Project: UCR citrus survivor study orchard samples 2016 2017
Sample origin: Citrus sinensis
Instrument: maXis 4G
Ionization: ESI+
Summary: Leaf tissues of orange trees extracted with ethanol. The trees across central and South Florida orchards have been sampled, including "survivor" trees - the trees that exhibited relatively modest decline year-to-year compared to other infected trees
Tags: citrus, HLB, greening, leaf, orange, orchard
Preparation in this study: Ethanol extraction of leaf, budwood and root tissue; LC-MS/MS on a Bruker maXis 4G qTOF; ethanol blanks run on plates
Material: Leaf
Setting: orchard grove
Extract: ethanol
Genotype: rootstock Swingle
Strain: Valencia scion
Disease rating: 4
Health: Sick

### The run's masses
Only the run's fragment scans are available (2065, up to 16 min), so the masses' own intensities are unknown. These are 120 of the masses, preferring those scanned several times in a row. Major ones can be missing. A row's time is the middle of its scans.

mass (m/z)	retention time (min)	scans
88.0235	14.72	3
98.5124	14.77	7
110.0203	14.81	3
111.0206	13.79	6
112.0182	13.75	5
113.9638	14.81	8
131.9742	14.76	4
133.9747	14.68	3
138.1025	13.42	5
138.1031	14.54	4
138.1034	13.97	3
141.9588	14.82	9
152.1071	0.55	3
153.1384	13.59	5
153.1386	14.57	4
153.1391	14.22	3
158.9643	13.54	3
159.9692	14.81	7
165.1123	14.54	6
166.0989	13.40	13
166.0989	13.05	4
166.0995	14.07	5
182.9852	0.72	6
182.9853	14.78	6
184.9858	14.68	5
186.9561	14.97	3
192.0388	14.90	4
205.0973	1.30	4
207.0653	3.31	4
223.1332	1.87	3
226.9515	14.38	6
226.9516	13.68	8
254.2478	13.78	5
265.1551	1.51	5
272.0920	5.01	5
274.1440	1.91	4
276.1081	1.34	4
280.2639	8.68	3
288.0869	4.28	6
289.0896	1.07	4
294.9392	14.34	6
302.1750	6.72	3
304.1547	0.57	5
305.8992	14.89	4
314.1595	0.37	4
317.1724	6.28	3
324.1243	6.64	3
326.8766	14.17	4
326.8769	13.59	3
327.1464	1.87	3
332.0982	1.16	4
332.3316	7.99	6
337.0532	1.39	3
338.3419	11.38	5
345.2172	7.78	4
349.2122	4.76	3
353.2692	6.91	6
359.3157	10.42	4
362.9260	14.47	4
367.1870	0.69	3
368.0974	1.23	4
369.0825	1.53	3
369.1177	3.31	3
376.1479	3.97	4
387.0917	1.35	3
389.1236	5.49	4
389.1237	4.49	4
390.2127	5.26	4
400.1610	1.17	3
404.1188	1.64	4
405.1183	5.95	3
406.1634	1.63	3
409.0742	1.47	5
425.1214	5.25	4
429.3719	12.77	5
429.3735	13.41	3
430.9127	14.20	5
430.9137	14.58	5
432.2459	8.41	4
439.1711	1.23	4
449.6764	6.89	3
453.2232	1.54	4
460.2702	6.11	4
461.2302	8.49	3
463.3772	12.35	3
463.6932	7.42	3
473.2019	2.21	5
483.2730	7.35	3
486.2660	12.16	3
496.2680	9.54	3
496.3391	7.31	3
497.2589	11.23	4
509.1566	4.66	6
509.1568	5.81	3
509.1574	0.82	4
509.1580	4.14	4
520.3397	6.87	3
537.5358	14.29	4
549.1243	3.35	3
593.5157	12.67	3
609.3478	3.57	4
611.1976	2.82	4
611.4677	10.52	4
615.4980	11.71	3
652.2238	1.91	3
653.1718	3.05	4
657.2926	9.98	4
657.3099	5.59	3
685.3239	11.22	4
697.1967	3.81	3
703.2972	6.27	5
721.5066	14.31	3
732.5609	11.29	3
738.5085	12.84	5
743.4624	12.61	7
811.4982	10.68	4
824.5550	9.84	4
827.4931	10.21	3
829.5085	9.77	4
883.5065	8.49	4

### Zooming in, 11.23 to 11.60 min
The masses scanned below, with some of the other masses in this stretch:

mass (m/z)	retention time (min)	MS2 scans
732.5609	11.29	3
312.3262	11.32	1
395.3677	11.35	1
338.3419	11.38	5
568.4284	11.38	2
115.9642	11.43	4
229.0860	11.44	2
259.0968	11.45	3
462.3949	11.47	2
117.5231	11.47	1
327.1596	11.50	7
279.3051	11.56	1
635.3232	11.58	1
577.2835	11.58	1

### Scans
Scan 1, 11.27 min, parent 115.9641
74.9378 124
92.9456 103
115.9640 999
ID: Reads as inorganic or metal-containing ion. A better scan would help confirm this.

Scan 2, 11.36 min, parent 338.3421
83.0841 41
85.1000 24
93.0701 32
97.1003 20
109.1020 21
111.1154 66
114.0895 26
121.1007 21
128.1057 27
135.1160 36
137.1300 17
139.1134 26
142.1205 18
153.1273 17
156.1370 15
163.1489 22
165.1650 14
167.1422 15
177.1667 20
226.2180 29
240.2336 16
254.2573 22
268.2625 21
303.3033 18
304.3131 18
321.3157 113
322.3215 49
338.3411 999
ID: Tentatively the lipid FA 22:1 amide (C22H43NO, [M+H]+).
Peak assignments: 83.0841 C6H11+ | 85.1000 C6H13+ | 93.0701 C7H9+ | 97.1003 C7H13+ | 109.1020 C8H13+ | 111.1154 C8H15+ | 121.1007 C9H13+ | 128.1057 C7H14NO+ | 135.1160 C10H15+ | 153.1273 C10H17O+ | 156.1370 C9H18NO+ | 163.1489 C12H19+ | 165.1650 C12H21+ | 167.1422 C11H19O+ | 226.2180 C14H28NO+ | 240.2336 C15H30NO+ loss of C7H14 | 268.2625 C17H34NO+ loss of C5H10 | 303.3033 C22H39+ loss of H2O + NH3 | 321.3157 C22H41O+ loss of NH3 | 338.3411 C22H44NO+ precursor

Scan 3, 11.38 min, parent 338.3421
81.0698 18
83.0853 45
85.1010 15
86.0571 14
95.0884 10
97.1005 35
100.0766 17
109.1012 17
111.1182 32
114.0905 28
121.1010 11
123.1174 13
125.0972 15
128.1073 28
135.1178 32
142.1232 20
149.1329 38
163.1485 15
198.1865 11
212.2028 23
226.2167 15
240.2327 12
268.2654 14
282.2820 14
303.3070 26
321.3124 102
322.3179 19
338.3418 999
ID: FA 22:1 amide, C22H43NO, [M+H]+ (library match).
Peak assignments: 81.0698 C6H9+ | 83.0853 C6H11+ | 85.1010 C6H13+ | 97.1005 C7H13+ | 100.0766 C5H10NO+ | 109.1012 C8H13+ | 114.0905 C6H12NO+ | 121.1010 C9H13+ | 123.1174 C9H15+ | 125.0972 C8H13O+ | 128.1073 C7H14NO+ | 135.1178 C10H15+ | 142.1232 C8H16NO+ | 149.1329 C11H17+ | 163.1485 C12H19+ | 198.1865 C12H24NO+ | 226.2167 C14H28NO+ | 240.2327 C15H30NO+ loss of C7H14 | 268.2654 C17H34NO+ loss of C5H10 | 321.3124 C22H41O+ loss of NH3 | 338.3418 C22H44NO+ precursor

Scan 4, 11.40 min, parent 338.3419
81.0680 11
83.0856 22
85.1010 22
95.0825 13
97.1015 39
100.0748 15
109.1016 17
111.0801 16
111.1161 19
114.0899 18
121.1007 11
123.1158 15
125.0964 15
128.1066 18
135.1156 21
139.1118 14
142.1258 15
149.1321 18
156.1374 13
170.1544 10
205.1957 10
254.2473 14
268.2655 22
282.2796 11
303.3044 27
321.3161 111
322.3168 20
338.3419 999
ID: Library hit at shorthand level: FA 22:1 amide | C22H43NO | [M+H]+.
Peak assignments: 83.0856 C6H11+ | 85.1010 C6H13+ | 97.1015 C7H13+ | 100.0748 C5H10NO+ | 109.1016 C8H13+ | 111.0801 C7H11O+ | 111.1161 C8H15+ | 114.0899 C6H12NO+ | 121.1007 C9H13+ | 123.1158 C9H15+ | 125.0964 C8H13O+ | 128.1066 C7H14NO+ | 135.1156 C10H15+ | 139.1118 C9H15O+ | 149.1321 C11H17+ | 156.1374 C9H18NO+ | 170.1544 C10H20NO+ | 254.2473 C16H32NO+ loss of C6H12 | 268.2655 C17H34NO+ loss of C5H10 | 282.2796 C18H36NO+ loss of C4H8 | 303.3044 C22H39+ loss of H2O + NH3 | 321.3161 C22H41O+ loss of NH3 | 338.3419 C22H44NO+ precursor

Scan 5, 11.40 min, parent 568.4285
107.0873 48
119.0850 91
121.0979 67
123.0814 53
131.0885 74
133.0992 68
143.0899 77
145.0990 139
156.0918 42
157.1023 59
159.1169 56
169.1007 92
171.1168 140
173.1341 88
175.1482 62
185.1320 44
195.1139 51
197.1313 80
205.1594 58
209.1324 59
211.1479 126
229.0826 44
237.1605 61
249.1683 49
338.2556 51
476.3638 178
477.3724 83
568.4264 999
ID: Low-mass fragments fit 171.1168 C13H15+, 159.1169 C12H15+, 123.0814 C8H11O+. Formula: undetermined. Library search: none.

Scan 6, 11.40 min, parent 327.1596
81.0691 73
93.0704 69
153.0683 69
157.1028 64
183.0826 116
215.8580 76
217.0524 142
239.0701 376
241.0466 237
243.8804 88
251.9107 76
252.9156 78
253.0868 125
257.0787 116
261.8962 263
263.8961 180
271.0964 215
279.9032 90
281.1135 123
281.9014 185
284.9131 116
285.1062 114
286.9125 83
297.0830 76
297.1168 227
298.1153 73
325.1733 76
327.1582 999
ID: The ion is C20H23O4+.

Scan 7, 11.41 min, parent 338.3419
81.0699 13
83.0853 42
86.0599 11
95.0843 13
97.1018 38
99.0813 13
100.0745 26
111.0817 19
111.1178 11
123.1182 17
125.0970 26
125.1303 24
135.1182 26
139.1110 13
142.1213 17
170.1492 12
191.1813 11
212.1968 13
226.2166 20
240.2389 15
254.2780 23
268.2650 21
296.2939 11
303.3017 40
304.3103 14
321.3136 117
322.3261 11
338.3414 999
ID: Likely formula C22H43NO ([M+H]+, ion C22H44NO+).
Peak assignments: 81.0699 C6H9+ | 83.0853 C6H11+ | 86.0599 C4H8NO+ | 95.0843 C7H11+ | 97.1018 C7H13+ | 99.0813 C6H11O+ | 100.0745 C5H10NO+ | 111.0817 C7H11O+ | 111.1178 C8H15+ | 125.0970 C8H13O+ | 139.1110 C9H15O+ | 142.1213 C8H16NO+ | 226.2166 C14H28NO+ | 268.2650 C17H34NO+ loss of C5H10 | 296.2939 C19H38NO+ loss of C3H6 | 303.3017 C22H39+ loss of H2O + NH3 | 321.3136 C22H41O+ loss of NH3 | 338.3414 C22H44NO+ precursor

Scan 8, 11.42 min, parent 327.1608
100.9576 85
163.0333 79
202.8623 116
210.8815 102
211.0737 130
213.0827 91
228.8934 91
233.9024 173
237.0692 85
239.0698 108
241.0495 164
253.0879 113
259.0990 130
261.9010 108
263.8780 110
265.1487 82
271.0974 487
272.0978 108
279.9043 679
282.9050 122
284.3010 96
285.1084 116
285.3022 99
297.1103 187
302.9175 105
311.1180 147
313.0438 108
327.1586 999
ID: The ion is C20H23O4+. A better scan would help confirm this.

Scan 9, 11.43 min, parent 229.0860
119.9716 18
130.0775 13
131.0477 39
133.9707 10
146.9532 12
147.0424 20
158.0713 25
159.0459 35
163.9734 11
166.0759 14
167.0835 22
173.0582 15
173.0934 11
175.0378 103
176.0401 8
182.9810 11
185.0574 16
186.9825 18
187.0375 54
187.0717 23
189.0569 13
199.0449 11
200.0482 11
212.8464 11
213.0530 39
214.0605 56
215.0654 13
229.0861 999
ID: The ion is C14H13O3+. A better scan would help confirm this.
Candidates, with the chance of each: Marmesin, CC(C)(O)C1Cc2cc3ccc(=O)oc3cc2O1 as [M+H-H2O]+ (14%) | Aegelinol, CC1(C)Oc2cc3oc(=O)ccc3cc2CC1O as [M+H-H2O]+ (3%) | 2-prop-1-en-2-yl-2,3-dihydrofuro[2,3-g]chromen-6-one, C=C(C)C1Cc2cc3oc(=O)ccc3cc2O1 as [M+H]+ (3%) | not listed (80%)
Peak assignments: 131.0477 C9H7O+ loss of C5H6O2 | 173.0582 C11H9O2+ loss of C3H4O | 175.0378 C10H7O3+ loss of C4H6 | 187.0375 C11H7O3+ loss of C3H6 | 213.0530 C13H9O3+ loss of CH4 | 229.0861 C14H13O3+ precursor

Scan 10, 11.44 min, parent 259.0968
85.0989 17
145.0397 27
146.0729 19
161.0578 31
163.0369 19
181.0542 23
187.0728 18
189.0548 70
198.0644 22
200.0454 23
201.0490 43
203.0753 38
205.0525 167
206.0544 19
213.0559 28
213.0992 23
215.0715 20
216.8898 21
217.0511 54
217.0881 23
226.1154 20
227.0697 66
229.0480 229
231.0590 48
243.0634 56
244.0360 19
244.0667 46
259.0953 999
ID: The ion is C15H15O4+. A better scan would help confirm this.
Peak assignments: 189.0548 C11H9O3+ loss of C4H6O | 213.0559 C13H9O3+ loss of C2H6O | 215.0715 C13H11O3+ loss of C2H4O | 217.0511 C12H9O4+ loss of C3H6 | 227.0697 C14H11O3+ loss of CH4O | 229.0480 C13H9O4+ loss of C2H6 | 243.0634 C14H11O4+ loss of CH4 | 259.0953 C15H15O4+ precursor

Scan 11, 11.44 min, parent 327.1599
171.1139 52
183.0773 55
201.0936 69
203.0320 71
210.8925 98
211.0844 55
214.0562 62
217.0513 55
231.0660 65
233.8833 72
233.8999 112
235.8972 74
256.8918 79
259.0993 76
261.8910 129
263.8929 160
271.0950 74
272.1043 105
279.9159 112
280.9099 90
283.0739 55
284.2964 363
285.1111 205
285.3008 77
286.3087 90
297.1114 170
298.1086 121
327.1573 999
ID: Tentative composition C20H23O4+.

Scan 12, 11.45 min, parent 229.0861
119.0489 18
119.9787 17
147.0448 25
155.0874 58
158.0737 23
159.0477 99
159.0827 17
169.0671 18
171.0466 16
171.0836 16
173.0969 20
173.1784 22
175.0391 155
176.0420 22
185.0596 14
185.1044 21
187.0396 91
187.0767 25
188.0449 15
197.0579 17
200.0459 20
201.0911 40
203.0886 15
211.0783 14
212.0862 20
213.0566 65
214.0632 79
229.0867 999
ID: Likely formula C14H12O3 ([M+H]+, ion C14H13O3+).
Candidates for C14H12O3 [M+H]+, with the chance of each: Seselin, CC1(C)C=Cc2c(ccc3ccc(=O)oc23)O1 (19%) | Xanthyletin, CC1(C)C=Cc2cc3ccc(=O)oc3cc2O1 (11%) | not listed (70%)
Peak assignments: 119.0489 C8H7O+ | 147.0448 C9H7O2+ loss of C5H6O | 173.0969 C12H13O+ loss of C2O2 | 175.0391 C10H7O3+ loss of C4H6 | 185.0596 C12H9O2+ loss of C2H4O | 187.0396 C11H7O3+ loss of C3H6 | 187.0767 C12H11O2+ loss of C2H2O | 197.0579 C13H9O2+ loss of CH4O | 201.0911 C13H13O2+ loss of CO | 229.0867 C14H13O3+ precursor

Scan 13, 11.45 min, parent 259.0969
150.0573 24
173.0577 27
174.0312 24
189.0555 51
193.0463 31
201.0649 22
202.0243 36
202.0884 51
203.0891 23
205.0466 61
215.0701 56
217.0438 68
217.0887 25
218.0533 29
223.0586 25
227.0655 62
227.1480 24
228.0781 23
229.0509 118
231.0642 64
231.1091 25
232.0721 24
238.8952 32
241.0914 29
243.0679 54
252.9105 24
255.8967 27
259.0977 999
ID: The ion is C15H15O4+.

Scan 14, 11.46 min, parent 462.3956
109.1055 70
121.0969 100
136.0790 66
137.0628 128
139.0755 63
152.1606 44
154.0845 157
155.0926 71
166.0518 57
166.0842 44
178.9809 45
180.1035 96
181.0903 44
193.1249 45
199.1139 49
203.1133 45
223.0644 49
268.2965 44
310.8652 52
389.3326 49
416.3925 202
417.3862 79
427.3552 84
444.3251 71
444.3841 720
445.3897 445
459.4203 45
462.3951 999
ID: Tentative composition C29H52NO3+.
Peak assignments: 139.0755 C8H11O2+ | 427.3552 C29H47O2+ loss of H2O + NH3 | 444.3841 C29H50NO2+ loss of H2O | 462.3951 C29H52NO3+ precursor

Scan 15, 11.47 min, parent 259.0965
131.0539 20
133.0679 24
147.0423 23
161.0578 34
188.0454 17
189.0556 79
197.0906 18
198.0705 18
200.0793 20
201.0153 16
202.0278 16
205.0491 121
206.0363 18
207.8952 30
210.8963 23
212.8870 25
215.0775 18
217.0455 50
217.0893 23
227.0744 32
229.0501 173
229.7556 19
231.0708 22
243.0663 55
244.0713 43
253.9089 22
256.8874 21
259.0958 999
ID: The ion is C15H15O4+.
Peak assignments: 189.0556 C11H9O3+ loss of C4H6O | 205.0491 C11H9O4+ loss of C4H6 | 229.0501 C13H9O4+ loss of C2H6 | 243.0663 C14H11O4+ loss of CH4 | 259.0958 C15H15O4+ precursor

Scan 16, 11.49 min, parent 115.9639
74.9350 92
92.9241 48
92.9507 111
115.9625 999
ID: Reads as inorganic or metal-containing ion. A better scan would help confirm this.

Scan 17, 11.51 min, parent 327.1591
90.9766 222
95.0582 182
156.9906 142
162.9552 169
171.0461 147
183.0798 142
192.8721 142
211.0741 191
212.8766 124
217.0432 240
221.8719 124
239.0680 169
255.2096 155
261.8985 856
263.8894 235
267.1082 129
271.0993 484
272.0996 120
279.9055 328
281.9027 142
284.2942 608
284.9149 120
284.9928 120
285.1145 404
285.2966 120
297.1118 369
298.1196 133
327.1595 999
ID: Tentative composition C20H23O4+. Some main peaks are unassigned, so the spectrum may be mixed.

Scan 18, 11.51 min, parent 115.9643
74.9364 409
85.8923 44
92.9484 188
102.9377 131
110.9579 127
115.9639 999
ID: Reads as inorganic or metal-containing ion.

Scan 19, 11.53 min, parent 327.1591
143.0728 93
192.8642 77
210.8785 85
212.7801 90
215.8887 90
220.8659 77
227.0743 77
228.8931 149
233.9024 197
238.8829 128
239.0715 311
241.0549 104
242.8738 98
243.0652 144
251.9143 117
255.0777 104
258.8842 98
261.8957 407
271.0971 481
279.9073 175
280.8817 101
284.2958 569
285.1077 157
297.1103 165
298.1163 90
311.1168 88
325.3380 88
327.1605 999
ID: Tentative composition C20H23O4+. A better scan would help confirm this.

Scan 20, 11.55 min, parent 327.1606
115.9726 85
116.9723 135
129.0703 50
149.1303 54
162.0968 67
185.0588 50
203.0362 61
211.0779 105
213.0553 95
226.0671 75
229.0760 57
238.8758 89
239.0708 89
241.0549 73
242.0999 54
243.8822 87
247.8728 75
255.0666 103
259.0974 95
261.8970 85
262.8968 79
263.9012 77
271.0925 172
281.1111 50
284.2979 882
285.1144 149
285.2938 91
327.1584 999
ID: Tentative composition C20H23O4+. A better scan would help confirm this. Some main peaks are unassigned, so the spectrum may be mixed.

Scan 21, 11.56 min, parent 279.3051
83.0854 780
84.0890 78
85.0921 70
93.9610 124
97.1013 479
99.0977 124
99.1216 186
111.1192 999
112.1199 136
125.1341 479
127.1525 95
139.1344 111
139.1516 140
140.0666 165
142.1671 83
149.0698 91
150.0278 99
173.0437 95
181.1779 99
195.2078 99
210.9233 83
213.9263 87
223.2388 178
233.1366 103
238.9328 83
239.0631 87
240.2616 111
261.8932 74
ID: The ion is C20H39+. Some main peaks are unassigned, so the spectrum may be mixed.

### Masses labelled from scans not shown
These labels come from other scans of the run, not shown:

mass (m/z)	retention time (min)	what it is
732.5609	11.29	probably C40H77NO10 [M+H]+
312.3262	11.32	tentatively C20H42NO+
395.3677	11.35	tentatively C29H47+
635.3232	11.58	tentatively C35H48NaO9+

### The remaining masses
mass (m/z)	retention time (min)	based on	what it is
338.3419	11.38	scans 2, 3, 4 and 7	putatively FA 22:1 amide, C22H43NO [M+H]+, usually a lab contaminant
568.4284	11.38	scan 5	unknown
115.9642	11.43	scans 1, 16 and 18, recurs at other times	probably an inorganic or metal-containing ion (perhaps background, or a peak's tail)
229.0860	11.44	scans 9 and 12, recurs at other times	probably C14H12O3 [M+H]+ (perhaps background, or a peak's tail)
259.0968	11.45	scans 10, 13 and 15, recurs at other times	probably C15H15O4+ (perhaps background, or a peak's tail)
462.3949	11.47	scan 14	tentatively C29H52NO3+
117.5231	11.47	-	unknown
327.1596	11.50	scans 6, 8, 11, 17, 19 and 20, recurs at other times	probably C20H23O4+ (perhaps background, or a peak's tail)
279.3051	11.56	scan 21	probably C20H39+ (the spectrum may be mixed)
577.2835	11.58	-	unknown